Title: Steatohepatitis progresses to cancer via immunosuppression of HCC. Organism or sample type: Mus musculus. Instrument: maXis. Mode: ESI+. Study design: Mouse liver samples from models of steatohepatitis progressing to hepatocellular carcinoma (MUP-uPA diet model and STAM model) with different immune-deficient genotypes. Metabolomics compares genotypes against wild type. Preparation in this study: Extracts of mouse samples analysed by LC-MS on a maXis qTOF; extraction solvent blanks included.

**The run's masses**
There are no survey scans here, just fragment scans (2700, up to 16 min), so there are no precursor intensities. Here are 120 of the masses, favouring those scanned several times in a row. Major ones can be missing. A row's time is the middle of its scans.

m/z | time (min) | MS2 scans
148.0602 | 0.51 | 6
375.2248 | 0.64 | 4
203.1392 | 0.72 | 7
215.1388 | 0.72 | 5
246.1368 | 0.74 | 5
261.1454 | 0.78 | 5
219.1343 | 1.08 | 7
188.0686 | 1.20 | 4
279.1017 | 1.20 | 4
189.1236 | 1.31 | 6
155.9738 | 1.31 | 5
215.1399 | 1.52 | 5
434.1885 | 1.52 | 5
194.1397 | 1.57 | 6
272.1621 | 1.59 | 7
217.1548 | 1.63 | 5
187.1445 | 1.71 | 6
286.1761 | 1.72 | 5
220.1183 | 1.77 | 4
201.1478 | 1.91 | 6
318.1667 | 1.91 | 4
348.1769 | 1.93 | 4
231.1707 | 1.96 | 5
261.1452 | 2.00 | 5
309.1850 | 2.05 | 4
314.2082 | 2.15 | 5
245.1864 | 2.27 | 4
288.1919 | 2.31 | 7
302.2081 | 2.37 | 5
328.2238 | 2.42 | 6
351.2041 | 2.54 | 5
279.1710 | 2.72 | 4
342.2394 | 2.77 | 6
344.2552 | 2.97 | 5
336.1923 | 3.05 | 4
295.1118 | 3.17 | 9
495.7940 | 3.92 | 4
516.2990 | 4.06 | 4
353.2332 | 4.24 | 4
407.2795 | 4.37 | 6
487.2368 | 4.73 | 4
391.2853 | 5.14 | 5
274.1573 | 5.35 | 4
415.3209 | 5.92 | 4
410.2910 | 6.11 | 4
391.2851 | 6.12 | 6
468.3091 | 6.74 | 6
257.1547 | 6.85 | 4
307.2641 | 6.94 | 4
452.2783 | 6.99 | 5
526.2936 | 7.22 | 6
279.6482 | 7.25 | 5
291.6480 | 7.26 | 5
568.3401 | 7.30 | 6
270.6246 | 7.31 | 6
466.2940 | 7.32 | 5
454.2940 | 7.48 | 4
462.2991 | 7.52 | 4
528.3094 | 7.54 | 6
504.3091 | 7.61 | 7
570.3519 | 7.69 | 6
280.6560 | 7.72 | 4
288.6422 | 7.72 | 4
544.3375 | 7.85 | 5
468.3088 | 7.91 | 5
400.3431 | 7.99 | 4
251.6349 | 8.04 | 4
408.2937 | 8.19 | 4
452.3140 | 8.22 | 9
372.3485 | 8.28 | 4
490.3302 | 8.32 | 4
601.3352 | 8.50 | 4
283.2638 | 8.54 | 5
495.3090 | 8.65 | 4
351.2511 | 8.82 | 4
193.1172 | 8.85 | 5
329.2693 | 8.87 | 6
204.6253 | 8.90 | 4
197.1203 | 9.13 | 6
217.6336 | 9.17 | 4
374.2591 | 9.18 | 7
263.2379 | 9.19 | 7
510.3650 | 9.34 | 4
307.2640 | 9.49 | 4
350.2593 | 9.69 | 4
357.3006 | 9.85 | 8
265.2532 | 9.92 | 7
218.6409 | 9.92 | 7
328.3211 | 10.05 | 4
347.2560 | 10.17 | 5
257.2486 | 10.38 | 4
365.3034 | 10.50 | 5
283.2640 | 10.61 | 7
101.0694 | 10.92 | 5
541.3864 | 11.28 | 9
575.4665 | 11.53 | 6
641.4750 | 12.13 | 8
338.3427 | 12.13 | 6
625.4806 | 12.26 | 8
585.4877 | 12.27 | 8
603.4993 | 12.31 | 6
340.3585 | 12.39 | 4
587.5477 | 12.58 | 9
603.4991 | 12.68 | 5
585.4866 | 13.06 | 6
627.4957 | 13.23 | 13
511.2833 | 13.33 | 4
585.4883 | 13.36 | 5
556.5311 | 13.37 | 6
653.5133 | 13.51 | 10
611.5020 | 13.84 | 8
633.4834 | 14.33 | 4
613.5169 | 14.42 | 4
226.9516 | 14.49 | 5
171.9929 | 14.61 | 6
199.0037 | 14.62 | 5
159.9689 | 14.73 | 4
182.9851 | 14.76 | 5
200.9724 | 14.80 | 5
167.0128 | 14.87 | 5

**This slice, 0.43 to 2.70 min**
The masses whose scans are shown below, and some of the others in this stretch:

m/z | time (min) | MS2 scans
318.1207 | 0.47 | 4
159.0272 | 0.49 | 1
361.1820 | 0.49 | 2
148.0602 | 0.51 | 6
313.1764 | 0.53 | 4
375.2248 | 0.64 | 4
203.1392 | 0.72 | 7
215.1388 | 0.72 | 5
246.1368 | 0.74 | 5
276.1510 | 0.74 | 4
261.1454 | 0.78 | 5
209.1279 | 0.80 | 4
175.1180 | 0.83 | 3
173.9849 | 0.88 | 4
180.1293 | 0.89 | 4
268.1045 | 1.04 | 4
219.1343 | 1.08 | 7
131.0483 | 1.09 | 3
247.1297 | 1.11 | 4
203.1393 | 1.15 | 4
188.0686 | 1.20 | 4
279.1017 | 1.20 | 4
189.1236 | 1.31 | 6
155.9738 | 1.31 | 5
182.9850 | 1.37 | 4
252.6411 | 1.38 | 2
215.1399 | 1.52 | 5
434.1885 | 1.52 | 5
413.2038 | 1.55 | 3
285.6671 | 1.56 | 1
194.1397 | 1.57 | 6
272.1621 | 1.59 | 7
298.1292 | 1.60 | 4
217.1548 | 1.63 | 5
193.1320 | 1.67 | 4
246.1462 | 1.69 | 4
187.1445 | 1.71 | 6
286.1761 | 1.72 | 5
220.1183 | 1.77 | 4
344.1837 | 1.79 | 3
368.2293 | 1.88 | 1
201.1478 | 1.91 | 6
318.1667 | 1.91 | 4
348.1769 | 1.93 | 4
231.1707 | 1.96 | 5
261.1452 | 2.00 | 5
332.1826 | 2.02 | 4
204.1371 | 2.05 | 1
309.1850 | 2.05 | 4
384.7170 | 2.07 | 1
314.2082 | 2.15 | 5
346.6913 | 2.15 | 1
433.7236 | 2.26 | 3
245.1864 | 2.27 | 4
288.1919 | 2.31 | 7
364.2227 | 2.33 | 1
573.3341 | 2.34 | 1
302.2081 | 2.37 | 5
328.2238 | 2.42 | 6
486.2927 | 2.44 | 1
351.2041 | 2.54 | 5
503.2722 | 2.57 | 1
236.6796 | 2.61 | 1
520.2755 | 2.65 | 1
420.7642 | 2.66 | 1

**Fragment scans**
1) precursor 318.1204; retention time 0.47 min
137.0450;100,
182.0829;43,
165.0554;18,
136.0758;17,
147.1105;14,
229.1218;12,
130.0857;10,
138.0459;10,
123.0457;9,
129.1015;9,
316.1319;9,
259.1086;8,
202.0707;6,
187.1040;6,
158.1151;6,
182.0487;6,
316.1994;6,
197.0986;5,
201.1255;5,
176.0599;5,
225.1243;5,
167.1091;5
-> Fragments with one fitting formula: 137.0450 C5H5N4O+, 130.0857 C6H12NO2+, 129.1015 C6H13N2O+. Candidate ion formulas, none certain: C14H16N5O4+, score 0.08. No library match.

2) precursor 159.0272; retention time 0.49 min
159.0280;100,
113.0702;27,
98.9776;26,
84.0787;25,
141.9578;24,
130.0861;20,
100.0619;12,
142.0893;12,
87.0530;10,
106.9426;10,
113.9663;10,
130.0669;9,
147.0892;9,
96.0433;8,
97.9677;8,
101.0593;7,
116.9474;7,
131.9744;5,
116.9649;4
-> No formula scored well. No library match.

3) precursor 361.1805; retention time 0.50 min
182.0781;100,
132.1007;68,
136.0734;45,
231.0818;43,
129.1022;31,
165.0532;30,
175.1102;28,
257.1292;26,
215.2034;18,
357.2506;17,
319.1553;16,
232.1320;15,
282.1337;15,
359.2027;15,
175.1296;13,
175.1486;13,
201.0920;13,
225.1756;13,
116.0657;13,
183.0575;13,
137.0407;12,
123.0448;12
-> Fragments with one fitting formula: 129.1022 C6H13N2O+. No formula scored well. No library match.

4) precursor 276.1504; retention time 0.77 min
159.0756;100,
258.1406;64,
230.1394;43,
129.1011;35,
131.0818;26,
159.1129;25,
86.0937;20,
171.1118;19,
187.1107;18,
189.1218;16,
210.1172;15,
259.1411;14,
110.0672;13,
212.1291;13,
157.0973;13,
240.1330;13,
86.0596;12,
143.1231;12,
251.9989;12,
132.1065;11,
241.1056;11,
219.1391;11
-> No formula scored well. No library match.

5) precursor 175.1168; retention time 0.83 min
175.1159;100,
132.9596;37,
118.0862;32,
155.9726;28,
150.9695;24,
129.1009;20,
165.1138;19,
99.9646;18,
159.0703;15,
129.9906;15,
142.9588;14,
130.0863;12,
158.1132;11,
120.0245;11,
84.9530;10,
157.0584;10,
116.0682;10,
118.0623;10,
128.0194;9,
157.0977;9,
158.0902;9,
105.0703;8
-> Neutral losses: NH3 to 158.0902. No formula scored well. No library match.

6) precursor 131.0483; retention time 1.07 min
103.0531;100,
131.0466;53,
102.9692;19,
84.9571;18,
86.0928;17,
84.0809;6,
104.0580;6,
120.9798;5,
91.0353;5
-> Neutral losses: CO to 103.0531. Fragments with one fitting formula: 84.0809 C5H10N+. No formula scored well. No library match.

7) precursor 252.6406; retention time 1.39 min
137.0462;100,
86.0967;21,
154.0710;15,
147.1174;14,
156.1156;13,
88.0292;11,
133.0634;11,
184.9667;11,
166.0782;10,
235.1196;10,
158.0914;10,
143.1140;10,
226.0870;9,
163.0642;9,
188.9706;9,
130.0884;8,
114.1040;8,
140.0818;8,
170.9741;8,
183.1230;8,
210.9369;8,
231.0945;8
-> No formula scored well. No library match.

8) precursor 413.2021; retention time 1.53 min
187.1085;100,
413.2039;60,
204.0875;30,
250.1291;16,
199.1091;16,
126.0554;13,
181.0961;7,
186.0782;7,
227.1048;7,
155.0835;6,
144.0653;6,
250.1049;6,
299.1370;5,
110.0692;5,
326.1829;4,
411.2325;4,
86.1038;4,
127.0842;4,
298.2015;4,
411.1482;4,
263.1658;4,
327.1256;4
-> Tentative composition C18H29N4O7+. This scan alone may not settle the call.

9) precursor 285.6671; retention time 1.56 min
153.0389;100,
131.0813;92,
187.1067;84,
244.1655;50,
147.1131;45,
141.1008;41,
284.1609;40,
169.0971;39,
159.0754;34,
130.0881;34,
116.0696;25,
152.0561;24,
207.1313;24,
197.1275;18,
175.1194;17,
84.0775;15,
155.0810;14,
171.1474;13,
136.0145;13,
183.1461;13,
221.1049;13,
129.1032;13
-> No formula scored well. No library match.

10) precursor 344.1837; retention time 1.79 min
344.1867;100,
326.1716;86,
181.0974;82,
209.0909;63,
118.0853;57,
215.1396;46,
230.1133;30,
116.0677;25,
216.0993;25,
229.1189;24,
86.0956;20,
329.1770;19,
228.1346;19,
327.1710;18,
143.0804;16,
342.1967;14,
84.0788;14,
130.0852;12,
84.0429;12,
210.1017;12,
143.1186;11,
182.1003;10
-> Neutral losses: H2O to 326.1716, C5H7NO3 to 215.1396. Fragments with one fitting formula: 118.0853 C5H12NO2+, 86.0956 C5H12N+. No formula scored well. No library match.

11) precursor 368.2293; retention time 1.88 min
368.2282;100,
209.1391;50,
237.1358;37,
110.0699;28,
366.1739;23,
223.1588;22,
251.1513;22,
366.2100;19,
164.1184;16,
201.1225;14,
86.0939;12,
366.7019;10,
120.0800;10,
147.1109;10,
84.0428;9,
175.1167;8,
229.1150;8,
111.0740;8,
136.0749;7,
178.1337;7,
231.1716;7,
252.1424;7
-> Tentative composition C17H30N5O4+. Confidence 0.78.
Candidates for C17H29N5O4 [M+H]+, with the chance of each:
- CC(C)CC(NC(=O)C(Cc1cnc[nH]1)NC(=O)C(N)C(C)C)C(=O)O 0.15
- CC(C)CC(N)C(=O)NC(Cc1cnc[nH]1)C(=O)NC(C(=O)O)C(C)C 0.06
- CC(C)CC(NC(=O)C(NC(=O)C(N)Cc1cnc[nH]1)C(C)C)C(=O)O 0.05
- CCCC(NC(=O)C(N)Cc1cnc[nH]1)C(=O)NC(CC(C)C)C(=O)O (in silico) 0.03
- other 0.71
Peak formulas, by exact mass:
- 120.0800 C8H10N+
- 136.0749 C8H10NO+
- 164.1184 C9H14N3+
- 178.1337 C10H16N3+
- 201.1225 C9H17N2O3+
- 209.1391 C10H17N4O+
- 231.1716 C14H21N3+•
- 237.1358 C13H19NO3+•
- 251.1513 C14H21NO3+•
- 368.2282 C17H30N5O4+ (precursor)

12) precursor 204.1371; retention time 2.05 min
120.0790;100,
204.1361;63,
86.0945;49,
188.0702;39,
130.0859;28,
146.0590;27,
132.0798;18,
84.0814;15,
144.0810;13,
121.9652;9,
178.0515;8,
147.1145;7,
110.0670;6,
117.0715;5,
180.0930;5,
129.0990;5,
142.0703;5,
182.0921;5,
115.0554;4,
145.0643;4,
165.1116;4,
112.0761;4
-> Fragments with one fitting formula: 132.0798 C9H10N+. No formula scored well. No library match.

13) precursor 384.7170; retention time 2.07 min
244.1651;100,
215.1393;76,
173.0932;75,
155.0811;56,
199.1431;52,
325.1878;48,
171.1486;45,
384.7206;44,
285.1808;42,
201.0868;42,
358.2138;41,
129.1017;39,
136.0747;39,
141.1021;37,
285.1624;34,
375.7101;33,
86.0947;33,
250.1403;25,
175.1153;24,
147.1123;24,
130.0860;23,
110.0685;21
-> Fragments with one fitting formula: 171.1486 C9H19N2O+, 155.0811 C7H11N2O2+, 147.1123 C6H15N2O2+, 141.1021 C7H13N2O+, 130.0860 C6H12NO2+, 129.1017 C6H13N2O+. No formula scored well. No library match.

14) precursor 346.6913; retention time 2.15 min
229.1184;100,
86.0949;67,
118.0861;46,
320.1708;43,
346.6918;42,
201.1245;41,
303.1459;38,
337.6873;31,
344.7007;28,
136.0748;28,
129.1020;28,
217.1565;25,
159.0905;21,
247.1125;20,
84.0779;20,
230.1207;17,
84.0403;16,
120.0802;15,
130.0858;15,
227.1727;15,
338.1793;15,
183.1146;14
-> Fragments with one fitting formula: 136.0748 C8H10NO+, 130.0858 C6H12NO2+, 129.1020 C6H13N2O+, 120.0802 C8H10N+, 118.0861 C5H12NO2+. No formula scored well. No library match.

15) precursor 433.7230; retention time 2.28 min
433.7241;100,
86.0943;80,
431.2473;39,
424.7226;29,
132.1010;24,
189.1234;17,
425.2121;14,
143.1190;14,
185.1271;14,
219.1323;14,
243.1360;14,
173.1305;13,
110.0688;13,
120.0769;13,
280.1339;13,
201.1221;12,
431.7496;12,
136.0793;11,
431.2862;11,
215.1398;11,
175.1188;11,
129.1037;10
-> Fragments with one fitting formula: 132.1010 C6H14NO2+. No formula scored well. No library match.

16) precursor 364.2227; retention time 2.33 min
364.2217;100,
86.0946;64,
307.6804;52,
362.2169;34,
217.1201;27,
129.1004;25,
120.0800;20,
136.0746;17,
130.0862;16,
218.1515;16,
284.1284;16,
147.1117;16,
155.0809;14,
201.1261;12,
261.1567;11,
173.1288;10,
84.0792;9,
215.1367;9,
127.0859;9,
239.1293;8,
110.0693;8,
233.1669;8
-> Tentative composition C19H30N3O4+.

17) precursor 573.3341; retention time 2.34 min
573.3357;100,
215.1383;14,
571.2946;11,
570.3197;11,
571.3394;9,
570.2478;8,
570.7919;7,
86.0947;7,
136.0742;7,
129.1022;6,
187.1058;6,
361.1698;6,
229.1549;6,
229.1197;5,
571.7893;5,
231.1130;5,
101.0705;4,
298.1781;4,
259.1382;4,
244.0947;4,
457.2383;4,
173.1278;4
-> Fragments with one fitting formula: 173.1278 C8H17N2O2+, 129.1022 C6H13N2O+, 101.0705 C4H9N2O+. No formula scored well. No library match.

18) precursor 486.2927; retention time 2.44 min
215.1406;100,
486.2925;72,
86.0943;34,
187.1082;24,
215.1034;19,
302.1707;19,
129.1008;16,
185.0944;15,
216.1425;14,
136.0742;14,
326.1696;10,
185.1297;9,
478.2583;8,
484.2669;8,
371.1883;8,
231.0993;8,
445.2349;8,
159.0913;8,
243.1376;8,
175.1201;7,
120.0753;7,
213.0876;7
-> Likely formula C22H39N5O7 ([M+H]+, ion C22H40N5O7+). Confidence 0.93. Class: Polypeptides. This scan alone may not settle the call.
Candidates for C22H39N5O7 [M+H]+, with the chance of each:
- CC(C)CC(N)C(=O)NC(C)C(=O)NC(CO)C(=O)N1CCCC1C(=O)NC(C(=O)O)C(C)C (in silico) 0.08
- CC(C)CC(NC(=O)C(C)N)C(=O)NC(CO)C(=O)N1CCCC1C(=O)NC(C(=O)O)C(C)C (in silico) 0.03
- other 0.89
Peak formulas, by exact mass:
- 120.0753 C3H10N3O2+
- 136.0742 C6H8N4+•
- 159.0913 C10H11N2+
- 185.0944 C11H11N3+•
- 215.1406 C13H17N3+•
- 243.1376 C16H19O2+
- 302.1707 C13H24N3O5+
- 326.1696 C15H24N3O5+
- 486.2925 C22H40N5O7+ (precursor)

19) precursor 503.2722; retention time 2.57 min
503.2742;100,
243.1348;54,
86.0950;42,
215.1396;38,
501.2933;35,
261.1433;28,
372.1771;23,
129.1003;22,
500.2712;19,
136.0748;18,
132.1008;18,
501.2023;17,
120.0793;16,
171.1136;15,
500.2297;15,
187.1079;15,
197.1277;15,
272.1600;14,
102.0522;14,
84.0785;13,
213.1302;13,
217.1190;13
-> Fragments with one fitting formula: 136.0748 C8H10NO+. No formula scored well. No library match.

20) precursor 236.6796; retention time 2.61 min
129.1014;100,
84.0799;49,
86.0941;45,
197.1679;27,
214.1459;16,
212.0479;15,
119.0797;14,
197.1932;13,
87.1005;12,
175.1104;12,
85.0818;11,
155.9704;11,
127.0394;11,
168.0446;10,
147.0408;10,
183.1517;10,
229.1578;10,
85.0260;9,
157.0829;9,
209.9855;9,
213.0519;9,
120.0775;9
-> No formula scored well. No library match.

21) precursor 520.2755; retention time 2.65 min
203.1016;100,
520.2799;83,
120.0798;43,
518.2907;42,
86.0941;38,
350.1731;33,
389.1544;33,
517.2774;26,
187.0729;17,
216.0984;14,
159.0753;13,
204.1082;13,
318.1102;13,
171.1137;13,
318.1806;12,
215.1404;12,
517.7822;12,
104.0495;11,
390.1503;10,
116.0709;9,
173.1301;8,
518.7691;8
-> Fragments with one fitting formula: 120.0798 C8H10N+, 104.0495 C7H6N+. No formula scored well. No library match.

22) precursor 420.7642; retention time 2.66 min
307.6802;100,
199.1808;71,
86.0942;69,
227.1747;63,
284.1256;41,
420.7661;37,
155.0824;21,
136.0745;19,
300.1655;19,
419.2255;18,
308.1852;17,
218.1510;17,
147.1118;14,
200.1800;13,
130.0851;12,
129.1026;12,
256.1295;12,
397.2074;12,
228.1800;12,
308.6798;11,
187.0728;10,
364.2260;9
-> Fragments with one fitting formula: 147.1118 C6H15N2O2+. No formula scored well. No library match.

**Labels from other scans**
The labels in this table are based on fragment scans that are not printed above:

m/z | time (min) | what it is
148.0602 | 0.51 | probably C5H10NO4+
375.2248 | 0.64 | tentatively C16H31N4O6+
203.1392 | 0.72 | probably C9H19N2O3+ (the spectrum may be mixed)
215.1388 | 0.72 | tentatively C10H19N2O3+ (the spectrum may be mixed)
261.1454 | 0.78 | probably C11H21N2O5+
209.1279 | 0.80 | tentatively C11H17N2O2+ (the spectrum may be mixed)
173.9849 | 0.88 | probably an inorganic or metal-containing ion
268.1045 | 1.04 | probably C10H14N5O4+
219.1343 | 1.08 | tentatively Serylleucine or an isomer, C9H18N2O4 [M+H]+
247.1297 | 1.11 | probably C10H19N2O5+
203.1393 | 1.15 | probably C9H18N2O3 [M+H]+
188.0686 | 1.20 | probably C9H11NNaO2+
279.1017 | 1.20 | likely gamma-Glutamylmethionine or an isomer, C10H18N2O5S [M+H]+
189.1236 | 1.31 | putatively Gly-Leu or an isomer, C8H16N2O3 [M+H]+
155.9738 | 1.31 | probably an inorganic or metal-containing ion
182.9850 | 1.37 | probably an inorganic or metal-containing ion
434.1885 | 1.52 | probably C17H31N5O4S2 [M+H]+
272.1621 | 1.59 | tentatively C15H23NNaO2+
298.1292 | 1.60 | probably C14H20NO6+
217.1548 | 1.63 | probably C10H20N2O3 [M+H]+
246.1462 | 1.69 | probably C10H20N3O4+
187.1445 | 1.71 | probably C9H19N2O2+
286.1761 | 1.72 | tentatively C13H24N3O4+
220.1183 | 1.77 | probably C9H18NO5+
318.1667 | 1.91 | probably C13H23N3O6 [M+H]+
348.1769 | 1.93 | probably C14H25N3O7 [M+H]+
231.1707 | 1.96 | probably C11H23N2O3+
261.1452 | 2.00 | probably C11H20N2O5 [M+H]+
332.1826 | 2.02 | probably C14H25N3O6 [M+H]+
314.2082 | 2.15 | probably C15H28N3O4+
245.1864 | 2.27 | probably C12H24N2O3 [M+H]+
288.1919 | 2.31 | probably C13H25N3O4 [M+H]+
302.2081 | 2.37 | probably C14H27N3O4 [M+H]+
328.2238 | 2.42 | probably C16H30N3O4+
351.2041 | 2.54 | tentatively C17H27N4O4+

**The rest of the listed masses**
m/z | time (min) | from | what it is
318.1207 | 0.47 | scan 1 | no label
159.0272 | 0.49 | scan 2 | no label
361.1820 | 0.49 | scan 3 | no label
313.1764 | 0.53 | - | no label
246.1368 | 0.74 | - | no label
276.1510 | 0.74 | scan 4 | no label
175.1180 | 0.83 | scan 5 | no label
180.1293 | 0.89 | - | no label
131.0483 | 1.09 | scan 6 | no label
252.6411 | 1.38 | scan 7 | no label
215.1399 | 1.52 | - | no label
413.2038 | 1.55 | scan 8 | tentatively C18H29N4O7+
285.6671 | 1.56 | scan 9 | no label
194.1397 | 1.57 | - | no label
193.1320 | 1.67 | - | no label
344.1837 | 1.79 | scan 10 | no label
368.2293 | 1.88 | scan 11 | tentatively C17H30N5O4+
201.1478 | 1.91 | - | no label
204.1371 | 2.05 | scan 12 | no label
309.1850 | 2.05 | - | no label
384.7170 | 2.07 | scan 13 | no label
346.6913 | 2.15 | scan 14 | no label
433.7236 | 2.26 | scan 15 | no label
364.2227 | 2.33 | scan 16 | tentatively C19H30N3O4+
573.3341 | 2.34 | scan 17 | no label
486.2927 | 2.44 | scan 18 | probably C22H39N5O7 [M+H]+
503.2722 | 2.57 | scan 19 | no label
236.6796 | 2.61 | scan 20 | no label
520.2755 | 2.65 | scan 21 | no label
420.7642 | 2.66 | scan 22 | no label